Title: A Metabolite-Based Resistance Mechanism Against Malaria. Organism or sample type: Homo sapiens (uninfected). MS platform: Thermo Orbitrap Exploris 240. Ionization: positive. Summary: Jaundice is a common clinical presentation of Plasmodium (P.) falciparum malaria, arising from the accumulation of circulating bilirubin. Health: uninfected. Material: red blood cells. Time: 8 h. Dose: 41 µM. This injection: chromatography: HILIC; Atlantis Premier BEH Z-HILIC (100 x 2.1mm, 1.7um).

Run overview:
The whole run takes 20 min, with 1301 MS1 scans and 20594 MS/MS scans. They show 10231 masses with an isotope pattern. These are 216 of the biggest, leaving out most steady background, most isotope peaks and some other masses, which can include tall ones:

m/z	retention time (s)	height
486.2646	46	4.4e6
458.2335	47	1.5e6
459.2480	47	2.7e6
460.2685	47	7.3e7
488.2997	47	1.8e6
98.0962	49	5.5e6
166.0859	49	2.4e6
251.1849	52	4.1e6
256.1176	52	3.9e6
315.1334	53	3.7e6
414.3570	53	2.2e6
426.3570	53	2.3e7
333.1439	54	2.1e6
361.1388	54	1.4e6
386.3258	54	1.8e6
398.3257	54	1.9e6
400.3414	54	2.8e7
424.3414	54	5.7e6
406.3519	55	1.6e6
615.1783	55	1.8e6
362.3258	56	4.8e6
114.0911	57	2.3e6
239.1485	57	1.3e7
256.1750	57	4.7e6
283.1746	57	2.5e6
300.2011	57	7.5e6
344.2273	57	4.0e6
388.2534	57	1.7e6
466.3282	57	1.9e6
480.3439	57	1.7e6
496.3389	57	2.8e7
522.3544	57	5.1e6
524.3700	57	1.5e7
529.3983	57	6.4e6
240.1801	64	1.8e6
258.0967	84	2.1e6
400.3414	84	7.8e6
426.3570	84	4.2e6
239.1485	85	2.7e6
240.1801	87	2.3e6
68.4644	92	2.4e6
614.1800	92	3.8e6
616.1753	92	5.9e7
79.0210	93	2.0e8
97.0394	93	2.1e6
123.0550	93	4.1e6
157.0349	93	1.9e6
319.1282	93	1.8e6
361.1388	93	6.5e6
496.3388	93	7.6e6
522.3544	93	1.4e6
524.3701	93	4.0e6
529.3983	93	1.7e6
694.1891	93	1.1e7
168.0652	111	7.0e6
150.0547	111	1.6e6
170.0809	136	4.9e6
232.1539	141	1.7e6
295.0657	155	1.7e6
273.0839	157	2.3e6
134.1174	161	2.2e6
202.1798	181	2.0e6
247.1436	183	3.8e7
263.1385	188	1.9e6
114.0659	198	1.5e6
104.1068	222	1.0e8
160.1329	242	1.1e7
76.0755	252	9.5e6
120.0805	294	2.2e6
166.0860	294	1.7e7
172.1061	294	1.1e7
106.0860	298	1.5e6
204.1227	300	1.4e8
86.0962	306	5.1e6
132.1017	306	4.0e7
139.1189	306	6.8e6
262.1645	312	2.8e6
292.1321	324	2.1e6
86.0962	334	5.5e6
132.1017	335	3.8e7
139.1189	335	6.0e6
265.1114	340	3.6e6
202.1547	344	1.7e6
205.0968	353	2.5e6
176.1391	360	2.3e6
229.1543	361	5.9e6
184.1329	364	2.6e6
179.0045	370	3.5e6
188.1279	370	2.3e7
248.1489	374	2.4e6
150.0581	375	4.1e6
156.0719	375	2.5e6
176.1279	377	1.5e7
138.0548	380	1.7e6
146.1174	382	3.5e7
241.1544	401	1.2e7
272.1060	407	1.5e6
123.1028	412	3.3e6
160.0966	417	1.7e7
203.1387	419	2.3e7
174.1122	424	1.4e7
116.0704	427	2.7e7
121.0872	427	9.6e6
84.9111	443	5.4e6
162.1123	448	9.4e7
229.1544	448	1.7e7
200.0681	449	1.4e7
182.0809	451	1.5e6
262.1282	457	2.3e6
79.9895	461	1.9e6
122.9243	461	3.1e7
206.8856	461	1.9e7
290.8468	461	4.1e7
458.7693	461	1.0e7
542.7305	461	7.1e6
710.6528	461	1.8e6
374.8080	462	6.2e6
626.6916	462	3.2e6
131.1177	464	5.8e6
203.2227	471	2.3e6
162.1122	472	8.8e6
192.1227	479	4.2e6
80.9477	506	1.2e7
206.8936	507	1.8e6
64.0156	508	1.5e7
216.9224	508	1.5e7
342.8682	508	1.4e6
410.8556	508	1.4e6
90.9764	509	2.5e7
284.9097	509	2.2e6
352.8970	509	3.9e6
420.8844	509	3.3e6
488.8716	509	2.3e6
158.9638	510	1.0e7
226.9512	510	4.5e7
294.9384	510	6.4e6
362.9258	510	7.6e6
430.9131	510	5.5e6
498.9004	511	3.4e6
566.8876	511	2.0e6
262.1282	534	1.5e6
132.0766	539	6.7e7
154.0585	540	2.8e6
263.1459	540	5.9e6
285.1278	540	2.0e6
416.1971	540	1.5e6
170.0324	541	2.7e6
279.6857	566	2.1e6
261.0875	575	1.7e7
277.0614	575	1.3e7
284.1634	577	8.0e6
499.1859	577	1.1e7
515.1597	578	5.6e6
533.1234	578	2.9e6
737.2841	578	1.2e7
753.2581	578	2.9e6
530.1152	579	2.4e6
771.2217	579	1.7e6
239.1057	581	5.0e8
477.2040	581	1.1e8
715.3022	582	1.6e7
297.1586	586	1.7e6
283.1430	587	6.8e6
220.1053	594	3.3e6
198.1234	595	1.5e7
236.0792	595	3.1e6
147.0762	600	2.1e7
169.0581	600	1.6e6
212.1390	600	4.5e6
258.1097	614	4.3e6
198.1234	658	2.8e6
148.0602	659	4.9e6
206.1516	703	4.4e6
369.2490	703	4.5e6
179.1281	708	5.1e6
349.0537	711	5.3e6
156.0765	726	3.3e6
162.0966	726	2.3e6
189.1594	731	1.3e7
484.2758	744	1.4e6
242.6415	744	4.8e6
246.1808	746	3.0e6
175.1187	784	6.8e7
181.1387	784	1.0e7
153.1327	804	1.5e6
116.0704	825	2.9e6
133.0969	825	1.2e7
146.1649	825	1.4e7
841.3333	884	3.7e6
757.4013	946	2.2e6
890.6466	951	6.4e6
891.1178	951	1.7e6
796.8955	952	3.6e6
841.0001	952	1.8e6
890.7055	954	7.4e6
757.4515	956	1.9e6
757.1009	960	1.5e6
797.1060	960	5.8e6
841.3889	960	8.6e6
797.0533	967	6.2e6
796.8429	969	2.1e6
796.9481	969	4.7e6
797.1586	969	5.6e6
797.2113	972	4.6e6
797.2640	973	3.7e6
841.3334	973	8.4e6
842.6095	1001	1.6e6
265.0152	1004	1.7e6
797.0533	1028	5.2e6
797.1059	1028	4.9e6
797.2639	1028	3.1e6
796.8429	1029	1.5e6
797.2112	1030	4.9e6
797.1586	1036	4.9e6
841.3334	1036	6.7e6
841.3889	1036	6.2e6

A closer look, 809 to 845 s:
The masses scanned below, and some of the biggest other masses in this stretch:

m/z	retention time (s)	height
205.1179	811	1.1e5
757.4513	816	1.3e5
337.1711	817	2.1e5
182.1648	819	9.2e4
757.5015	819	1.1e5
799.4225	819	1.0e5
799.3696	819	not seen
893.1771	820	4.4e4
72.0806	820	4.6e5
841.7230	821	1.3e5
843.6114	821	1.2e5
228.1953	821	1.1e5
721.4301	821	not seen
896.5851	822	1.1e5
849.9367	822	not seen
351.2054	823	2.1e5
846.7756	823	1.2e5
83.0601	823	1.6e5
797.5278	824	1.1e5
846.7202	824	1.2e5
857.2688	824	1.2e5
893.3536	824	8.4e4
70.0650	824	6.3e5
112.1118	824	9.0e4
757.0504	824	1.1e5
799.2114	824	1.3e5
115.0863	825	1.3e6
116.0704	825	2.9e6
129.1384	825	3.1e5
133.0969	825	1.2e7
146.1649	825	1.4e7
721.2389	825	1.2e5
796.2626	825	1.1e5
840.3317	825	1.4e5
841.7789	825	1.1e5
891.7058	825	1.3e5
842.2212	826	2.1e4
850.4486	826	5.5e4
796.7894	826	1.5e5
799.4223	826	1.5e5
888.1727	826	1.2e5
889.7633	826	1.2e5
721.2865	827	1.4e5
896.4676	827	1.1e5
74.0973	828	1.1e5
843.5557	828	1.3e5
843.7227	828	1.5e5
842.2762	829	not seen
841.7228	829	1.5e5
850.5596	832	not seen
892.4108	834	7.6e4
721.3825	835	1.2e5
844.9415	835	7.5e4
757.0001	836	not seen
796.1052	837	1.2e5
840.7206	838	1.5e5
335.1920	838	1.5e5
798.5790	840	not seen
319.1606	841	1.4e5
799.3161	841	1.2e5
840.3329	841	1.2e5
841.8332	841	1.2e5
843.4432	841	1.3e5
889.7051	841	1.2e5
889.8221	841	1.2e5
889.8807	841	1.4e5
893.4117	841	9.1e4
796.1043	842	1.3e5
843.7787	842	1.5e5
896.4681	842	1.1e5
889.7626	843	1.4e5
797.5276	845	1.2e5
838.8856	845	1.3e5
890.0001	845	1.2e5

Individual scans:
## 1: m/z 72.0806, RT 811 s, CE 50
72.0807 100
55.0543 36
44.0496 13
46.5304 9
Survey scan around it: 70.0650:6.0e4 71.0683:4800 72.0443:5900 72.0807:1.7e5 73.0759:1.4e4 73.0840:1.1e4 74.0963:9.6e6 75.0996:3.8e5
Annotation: Likely formula C4H9N ([M+H]+, ion C4H10N+). Confidence 0.88.
Candidates, with the chance of each:
- Pyrrolidine, C1CCNC1 as [M+H]+ 0.22
- 1-aminobutan-2-ol, CCC(O)CN as [M+H-H2O]+ 0.03
- none of these 0.75
Assigned peaks:
- m/z 44.0496 C2H6N+ (loss of C2H4)
- m/z 55.0543 C4H7+ (loss of NH3)
- m/z 72.0807 C4H10N+ precursor

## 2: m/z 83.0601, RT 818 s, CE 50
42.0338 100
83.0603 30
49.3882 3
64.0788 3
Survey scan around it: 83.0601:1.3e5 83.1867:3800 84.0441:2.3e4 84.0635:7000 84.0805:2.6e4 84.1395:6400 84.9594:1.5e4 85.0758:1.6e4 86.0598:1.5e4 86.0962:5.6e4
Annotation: The ion is C4H7N2+. A better scan would help confirm this. Confidence 0.97.
Assigned peaks:
- m/z 42.0338 C2H4N+ (loss of C2H3N)
- m/z 83.0603 C4H7N2+ precursor

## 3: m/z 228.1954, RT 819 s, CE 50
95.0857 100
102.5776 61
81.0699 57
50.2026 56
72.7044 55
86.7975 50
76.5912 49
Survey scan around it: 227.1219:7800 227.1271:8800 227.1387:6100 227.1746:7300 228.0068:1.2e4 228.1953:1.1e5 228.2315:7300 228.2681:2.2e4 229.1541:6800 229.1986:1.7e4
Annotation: The ion is C13H26NO2+. Much of the strong signal is not assigned to this ion.

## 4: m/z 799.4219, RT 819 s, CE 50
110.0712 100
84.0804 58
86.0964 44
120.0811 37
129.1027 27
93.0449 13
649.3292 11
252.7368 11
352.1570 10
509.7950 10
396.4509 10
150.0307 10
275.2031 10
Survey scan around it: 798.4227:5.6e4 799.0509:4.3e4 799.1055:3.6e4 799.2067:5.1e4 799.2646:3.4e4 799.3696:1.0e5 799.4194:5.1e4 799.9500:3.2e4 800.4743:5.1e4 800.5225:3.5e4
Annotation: By mass alone: 120.0811 C8H10N+, 110.0712 C5H8N3+, 93.0449 C5H5N2+, 86.0964 C5H12N+, 84.0804 C5H10N+. No confident formula. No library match. The spectrum may be mixed.

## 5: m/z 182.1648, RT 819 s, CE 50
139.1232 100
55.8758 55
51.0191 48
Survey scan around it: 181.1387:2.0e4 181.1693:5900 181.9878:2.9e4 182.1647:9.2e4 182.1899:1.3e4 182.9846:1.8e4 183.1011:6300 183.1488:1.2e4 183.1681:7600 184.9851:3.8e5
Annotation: The ion is C10H20N3+. A better scan would help confirm this. Much of the strong signal is not assigned to this ion.

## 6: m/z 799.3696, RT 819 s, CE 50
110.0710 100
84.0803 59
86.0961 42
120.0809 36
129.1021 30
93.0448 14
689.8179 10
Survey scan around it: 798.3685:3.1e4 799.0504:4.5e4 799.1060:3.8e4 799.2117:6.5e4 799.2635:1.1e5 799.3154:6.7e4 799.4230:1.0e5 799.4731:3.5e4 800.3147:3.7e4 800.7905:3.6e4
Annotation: By mass alone: 129.1021 C6H13N2O+, 120.0809 C8H10N+, 110.0710 C5H8N3+, 93.0448 C5H5N2+, 86.0961 C5H12N+, 84.0803 C5H10N+. No confident formula. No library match.

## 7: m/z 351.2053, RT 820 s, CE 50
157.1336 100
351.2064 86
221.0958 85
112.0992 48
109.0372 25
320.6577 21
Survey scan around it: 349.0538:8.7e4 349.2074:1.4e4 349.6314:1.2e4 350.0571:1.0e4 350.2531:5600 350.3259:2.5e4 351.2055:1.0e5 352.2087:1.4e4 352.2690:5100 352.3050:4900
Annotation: Best ion formula, uncertain: C14H29N4O6+. What was isolated is the M+2 isotope of that ion. Confidence 0.63.

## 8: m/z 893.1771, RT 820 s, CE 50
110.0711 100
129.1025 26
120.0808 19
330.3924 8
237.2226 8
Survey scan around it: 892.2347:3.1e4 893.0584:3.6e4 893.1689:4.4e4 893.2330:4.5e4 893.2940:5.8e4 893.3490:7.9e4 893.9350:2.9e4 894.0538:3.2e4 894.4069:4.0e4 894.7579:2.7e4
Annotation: By mass alone: 129.1025 C6H13N2O+, 120.0808 C8H10N+, 110.0711 C5H8N3+. No confident formula. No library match. The spectrum may be mixed.

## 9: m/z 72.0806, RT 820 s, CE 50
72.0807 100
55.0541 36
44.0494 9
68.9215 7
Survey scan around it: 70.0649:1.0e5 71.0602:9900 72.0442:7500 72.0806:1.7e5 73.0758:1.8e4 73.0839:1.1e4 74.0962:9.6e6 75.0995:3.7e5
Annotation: Likely formula C4H9N ([M+H]+, ion C4H10N+). Confidence 0.83.
Candidates for C4H9N [M+H]+, with the chance of each:
- Pyrrolidine, C1CCNC1 0.18
- none of these 0.82
Assigned peaks:
- m/z 44.0494 C2H6N+ (loss of C2H4)
- m/z 55.0541 C4H7+ (loss of NH3)
- m/z 72.0807 C4H10N+ precursor

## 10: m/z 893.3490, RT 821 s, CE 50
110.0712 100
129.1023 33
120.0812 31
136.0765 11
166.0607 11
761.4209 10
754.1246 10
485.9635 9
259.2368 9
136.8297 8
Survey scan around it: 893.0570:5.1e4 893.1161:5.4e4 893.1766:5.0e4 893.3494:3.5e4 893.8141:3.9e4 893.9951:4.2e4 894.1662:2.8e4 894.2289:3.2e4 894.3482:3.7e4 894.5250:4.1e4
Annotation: By mass alone: 129.1023 C6H13N2O+, 110.0712 C5H8N3+. No confident formula. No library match. The spectrum may be mixed.

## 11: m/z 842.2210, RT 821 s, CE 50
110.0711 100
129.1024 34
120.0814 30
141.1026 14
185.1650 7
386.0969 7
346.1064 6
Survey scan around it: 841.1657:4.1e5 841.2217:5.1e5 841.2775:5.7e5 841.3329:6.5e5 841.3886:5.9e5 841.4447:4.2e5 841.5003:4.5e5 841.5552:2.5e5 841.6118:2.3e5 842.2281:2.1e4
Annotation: By mass alone: 141.1026 C7H13N2O+, 129.1024 C6H13N2O+, 110.0711 C5H8N3+. No confident formula. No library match. The spectrum may be mixed.

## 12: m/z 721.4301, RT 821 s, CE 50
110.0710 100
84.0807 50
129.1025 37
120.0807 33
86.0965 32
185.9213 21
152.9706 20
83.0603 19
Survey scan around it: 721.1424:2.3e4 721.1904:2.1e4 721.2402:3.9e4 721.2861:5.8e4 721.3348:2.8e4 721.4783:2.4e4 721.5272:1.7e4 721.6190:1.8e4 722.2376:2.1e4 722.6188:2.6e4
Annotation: By mass alone: 129.1025 C6H13N2O+, 120.0807 C8H10N+, 110.0710 C5H8N3+, 86.0965 C5H12N+, 84.0807 C5H10N+, 83.0603 C4H7N2+. No confident formula. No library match.

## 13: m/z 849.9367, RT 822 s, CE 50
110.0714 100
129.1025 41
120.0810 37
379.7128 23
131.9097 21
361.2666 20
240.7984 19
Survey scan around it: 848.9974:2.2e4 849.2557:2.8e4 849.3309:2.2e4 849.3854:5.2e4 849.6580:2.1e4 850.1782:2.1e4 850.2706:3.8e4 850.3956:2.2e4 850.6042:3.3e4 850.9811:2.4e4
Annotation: By mass alone: 129.1025 C6H13N2O+, 120.0810 C8H10N+, 110.0714 C5H8N3+. No confident formula. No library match.

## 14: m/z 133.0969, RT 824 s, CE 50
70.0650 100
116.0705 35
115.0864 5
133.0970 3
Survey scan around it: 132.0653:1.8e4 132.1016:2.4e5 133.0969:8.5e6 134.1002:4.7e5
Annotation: Likely Ornithine, NCCCC(N)C(=O)O (C5H12N2O2, [M+H]+). Confidence 0.83. Likely class: Carboxylic acids and derivatives.
Candidates for C5H12N2O2 [M+H]+, with the chance of each:
- Ornithine, NCCCC(N)C(=O)O 0.83
- none of these 0.17
Assigned peaks:
- m/z 70.0650 C4H8N+ (loss of CH5NO2)
- m/z 115.0864 C5H11N2O+ (loss of H2O)
- m/z 116.0705 C5H10NO2+ (loss of NH3)
- m/z 133.0970 C5H13N2O2+ precursor

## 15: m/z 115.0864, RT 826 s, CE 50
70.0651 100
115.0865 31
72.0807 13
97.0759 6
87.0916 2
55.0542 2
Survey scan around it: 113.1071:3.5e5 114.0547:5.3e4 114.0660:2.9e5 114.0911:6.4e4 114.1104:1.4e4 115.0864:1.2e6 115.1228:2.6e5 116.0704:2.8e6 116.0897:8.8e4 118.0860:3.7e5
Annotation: Appears at about the same time as scan 14, and together they fit one molecule, C5H12N2O2, as [M+H]+ there and [M+H-H2O]+ here. So this ion is probably C5H11N2O+.
Candidates, with the chance of each:
- 3-aminopiperidin-2-one, NC1CCCNC1=O as [M+H]+ 0.34
- Ornithine, NCCCC(N)C(=O)O as [M+H-H2O]+ 0.28
- prolinamide, NC(=O)C1CCCN1 as [M+H]+ 0.07
- none of these 0.31
Assigned peaks:
- m/z 70.0651 C4H8N+ (loss of CH3NO)
- m/z 72.0807 C4H10N+ (loss of HNCO)
- m/z 97.0759 C5H9N2+ (loss of H2O)
- m/z 115.0865 C5H11N2O+ precursor

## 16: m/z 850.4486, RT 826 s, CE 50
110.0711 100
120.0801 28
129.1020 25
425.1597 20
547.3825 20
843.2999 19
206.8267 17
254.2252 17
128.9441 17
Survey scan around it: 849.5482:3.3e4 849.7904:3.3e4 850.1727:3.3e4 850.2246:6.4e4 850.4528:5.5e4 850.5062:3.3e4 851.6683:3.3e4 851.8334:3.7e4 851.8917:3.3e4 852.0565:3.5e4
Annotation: By mass alone: 129.1020 C6H13N2O+, 110.0711 C5H8N3+. No confident formula. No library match. The spectrum may be mixed.

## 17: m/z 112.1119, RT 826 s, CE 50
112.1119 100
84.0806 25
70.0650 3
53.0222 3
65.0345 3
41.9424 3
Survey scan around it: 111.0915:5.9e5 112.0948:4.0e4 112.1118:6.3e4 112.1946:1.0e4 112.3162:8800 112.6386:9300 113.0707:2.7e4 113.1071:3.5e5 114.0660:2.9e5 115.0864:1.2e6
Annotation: The ion is C7H14N+. May be an in-source fragment. Confidence 1.00.
Assigned peaks:
- m/z 70.0650 C4H8N+ (loss of C3H6)
- m/z 84.0806 C5H10N+ (loss of C2H4)
- m/z 112.1119 C7H14N+ precursor

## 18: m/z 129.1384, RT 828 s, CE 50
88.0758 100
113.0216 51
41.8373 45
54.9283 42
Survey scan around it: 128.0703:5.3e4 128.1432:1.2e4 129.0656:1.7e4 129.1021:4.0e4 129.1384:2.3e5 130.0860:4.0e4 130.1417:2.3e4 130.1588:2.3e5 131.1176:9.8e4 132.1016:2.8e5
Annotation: Best ion formula, uncertain: C7H17N2+. Much of the strong signal is not assigned to this ion.

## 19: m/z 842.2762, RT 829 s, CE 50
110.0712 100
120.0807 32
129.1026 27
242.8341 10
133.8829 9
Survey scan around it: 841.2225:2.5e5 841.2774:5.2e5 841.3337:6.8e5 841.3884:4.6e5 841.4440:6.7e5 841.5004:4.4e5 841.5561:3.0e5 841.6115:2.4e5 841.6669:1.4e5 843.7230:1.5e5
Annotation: By mass alone: 129.1026 C6H13N2O+, 120.0807 C8H10N+, 110.0712 C5H8N3+. No confident formula. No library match.

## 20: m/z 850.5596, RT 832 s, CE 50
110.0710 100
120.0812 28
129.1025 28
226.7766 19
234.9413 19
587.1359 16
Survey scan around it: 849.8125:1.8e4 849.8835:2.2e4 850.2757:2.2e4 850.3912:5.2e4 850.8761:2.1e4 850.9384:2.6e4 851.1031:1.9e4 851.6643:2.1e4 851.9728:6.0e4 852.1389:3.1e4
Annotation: By mass alone: 129.1025 C6H13N2O+, 110.0710 C5H8N3+. No confident formula. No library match.

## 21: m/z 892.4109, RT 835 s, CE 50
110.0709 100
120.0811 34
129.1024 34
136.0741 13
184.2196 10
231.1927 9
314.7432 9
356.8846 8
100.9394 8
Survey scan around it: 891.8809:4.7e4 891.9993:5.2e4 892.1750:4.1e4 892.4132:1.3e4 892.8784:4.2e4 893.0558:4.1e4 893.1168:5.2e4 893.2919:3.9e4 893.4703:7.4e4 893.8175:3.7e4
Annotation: By mass alone: 129.1024 C6H13N2O+, 120.0811 C8H10N+, 110.0709 C5H8N3+. No confident formula. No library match. The spectrum may be mixed.

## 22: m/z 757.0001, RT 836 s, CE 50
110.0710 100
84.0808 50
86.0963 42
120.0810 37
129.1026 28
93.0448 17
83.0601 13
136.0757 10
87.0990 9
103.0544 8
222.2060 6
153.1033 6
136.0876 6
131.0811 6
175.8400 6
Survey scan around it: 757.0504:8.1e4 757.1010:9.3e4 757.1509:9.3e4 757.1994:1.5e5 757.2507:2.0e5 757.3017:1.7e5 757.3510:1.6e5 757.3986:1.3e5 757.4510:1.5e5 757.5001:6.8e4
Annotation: By mass alone: 136.0757 C8H10NO+, 131.0811 C5H11N2O2+, 120.0810 C8H10N+, 110.0710 C5H8N3+, 103.0544 C8H7+, 93.0448 C5H5N2+, 86.0963 C5H12N+, 84.0808 C5H10N+, 83.0601 C4H7N2+. No confident formula. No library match.

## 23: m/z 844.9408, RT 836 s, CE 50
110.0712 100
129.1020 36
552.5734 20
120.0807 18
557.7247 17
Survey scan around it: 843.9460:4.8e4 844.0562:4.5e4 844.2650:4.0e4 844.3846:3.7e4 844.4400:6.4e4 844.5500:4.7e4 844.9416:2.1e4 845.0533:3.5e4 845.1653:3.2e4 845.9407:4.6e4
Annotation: By mass alone: 129.1020 C6H13N2O+, 120.0807 C8H10N+, 110.0712 C5H8N3+. No confident formula. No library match. The spectrum may be mixed.

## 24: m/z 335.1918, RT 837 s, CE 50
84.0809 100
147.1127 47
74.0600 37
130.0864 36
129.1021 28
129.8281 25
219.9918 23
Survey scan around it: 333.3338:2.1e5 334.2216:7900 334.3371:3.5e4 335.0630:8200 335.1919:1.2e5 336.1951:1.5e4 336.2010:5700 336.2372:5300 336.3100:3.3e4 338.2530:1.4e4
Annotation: Likely formula C13H26N4O6 ([M+H]+, ion C13H27N4O6+). Confidence 0.98.
Candidates for C13H26N4O6 [M+H]+, with the chance of each:
- Thr-Ser-Lys, CC(O)C(N)C(=O)NC(CO)C(=O)NC(CCCCN)C(=O)O 0.46
- none of these 0.54
Assigned peaks:
- m/z 74.0600 C3H8NO+
- m/z 84.0809 C5H10N+
- m/z 129.1021 C6H13N2O+
- m/z 130.0864 C6H12NO2+
- m/z 147.1127 C6H15N2O2+

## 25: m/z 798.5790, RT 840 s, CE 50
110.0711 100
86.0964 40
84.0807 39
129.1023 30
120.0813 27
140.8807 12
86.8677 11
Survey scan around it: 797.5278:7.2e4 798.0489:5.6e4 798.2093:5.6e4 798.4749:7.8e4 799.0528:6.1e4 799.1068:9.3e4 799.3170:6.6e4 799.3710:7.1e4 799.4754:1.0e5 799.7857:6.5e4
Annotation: By mass alone: 129.1023 C6H13N2O+, 110.0711 C5H8N3+, 86.0964 C5H12N+, 84.0807 C5H10N+. No confident formula. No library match.

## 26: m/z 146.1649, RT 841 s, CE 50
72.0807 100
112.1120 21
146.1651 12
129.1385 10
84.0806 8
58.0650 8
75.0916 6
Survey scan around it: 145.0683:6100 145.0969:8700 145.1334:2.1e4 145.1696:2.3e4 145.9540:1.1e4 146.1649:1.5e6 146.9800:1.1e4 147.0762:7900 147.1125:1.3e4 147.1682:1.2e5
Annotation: spermidine, C7H19N3, [M+H]+, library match (level 2). SMILES NCCCCNCCCN.
Assigned peaks:
- m/z 58.0650 C3H8N+ (loss of C4H12N2)
- m/z 72.0807 C4H10N+ (loss of C3H10N2)
- m/z 75.0916 C3H11N2+ (loss of C4H9N)
- m/z 129.1385 C7H17N2+ (loss of NH3)
- m/z 146.1651 C7H20N3+ precursor

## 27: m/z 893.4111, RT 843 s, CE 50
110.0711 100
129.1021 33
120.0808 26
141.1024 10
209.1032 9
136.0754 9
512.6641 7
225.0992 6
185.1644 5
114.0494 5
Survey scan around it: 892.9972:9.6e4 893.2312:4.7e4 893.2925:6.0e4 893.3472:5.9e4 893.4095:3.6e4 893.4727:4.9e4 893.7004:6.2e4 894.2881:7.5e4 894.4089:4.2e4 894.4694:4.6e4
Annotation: By mass alone: 141.1024 C7H13N2O+, 136.0754 C8H10NO+, 129.1021 C6H13N2O+, 120.0808 C8H10N+, 110.0711 C5H8N3+. No confident formula. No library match. The spectrum may be mixed.

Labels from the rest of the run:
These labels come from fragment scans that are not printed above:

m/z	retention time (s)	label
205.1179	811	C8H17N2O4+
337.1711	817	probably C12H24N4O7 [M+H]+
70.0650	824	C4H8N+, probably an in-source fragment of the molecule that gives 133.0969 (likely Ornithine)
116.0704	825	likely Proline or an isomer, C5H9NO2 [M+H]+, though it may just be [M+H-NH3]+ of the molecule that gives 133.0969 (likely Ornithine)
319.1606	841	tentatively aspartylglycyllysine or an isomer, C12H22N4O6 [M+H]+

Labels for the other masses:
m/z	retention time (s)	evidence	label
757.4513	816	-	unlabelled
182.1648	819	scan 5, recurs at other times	probably C10H20N3+ (the spectrum may be mixed) (perhaps background, or a peak's tail)
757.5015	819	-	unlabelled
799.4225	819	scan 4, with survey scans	probably an isotope peak of 797.4214
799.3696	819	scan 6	unlabelled
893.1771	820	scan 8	unlabelled
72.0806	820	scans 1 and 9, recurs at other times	probably C4H9N [M+H]+ (perhaps background, or a peak's tail)
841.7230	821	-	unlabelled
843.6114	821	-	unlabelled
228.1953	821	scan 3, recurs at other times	probably C13H26NO2+ (the spectrum may be mixed) (perhaps background, or a peak's tail)
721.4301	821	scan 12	unlabelled
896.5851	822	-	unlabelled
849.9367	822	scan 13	unlabelled
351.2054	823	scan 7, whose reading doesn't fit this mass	unlabelled
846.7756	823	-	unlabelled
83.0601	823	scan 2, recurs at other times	probably C4H7N2+ (perhaps background, or a peak's tail)
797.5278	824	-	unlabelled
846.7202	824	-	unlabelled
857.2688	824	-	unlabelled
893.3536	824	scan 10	unlabelled
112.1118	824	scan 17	C7H14N+
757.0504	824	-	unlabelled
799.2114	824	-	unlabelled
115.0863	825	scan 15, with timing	probably [M+H-H2O]+ of the molecule that gives 133.0969 (likely Ornithine)
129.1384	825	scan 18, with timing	probably [M+H-NH3]+ of the molecule that gives 146.1649 (putatively spermidine)
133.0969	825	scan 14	likely Ornithine, C5H12N2O2 [M+H]+
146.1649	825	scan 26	putatively spermidine, C7H19N3 [M+H]+
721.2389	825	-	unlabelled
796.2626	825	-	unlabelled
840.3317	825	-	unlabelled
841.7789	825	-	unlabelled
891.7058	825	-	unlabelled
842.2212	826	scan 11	unlabelled
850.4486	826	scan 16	unlabelled
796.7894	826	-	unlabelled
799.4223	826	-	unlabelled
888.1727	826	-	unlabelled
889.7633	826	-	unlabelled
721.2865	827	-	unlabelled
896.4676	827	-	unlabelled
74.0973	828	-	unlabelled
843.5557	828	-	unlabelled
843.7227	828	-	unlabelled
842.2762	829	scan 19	unlabelled
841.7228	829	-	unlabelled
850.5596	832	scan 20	unlabelled
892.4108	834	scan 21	unlabelled
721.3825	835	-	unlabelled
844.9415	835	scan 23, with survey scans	probably an isotope peak of 844.4415
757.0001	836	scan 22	unlabelled
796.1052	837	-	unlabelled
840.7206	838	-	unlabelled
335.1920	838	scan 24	probably C13H26N4O6 [M+H]+
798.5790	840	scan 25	unlabelled
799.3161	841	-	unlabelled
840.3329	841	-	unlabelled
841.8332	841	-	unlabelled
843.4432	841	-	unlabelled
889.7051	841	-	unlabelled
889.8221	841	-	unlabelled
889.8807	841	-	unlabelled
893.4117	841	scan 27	unlabelled
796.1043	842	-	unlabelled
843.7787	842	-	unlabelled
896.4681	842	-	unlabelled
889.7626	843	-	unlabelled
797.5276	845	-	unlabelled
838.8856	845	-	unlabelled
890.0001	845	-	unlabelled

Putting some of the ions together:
- At 825 s, 2 masses probably come from one molecule, putatively spermidine (C7H19N3): 146.1649 [M+H]+ and 129.1384 [M+H-NH3]+.
- At 825 s, 3 masses probably come from one molecule, likely Ornithine (C5H12N2O2): 133.0969 [M+H]+, 115.0863 [M+H-H2O]+ and 70.0650 fragment.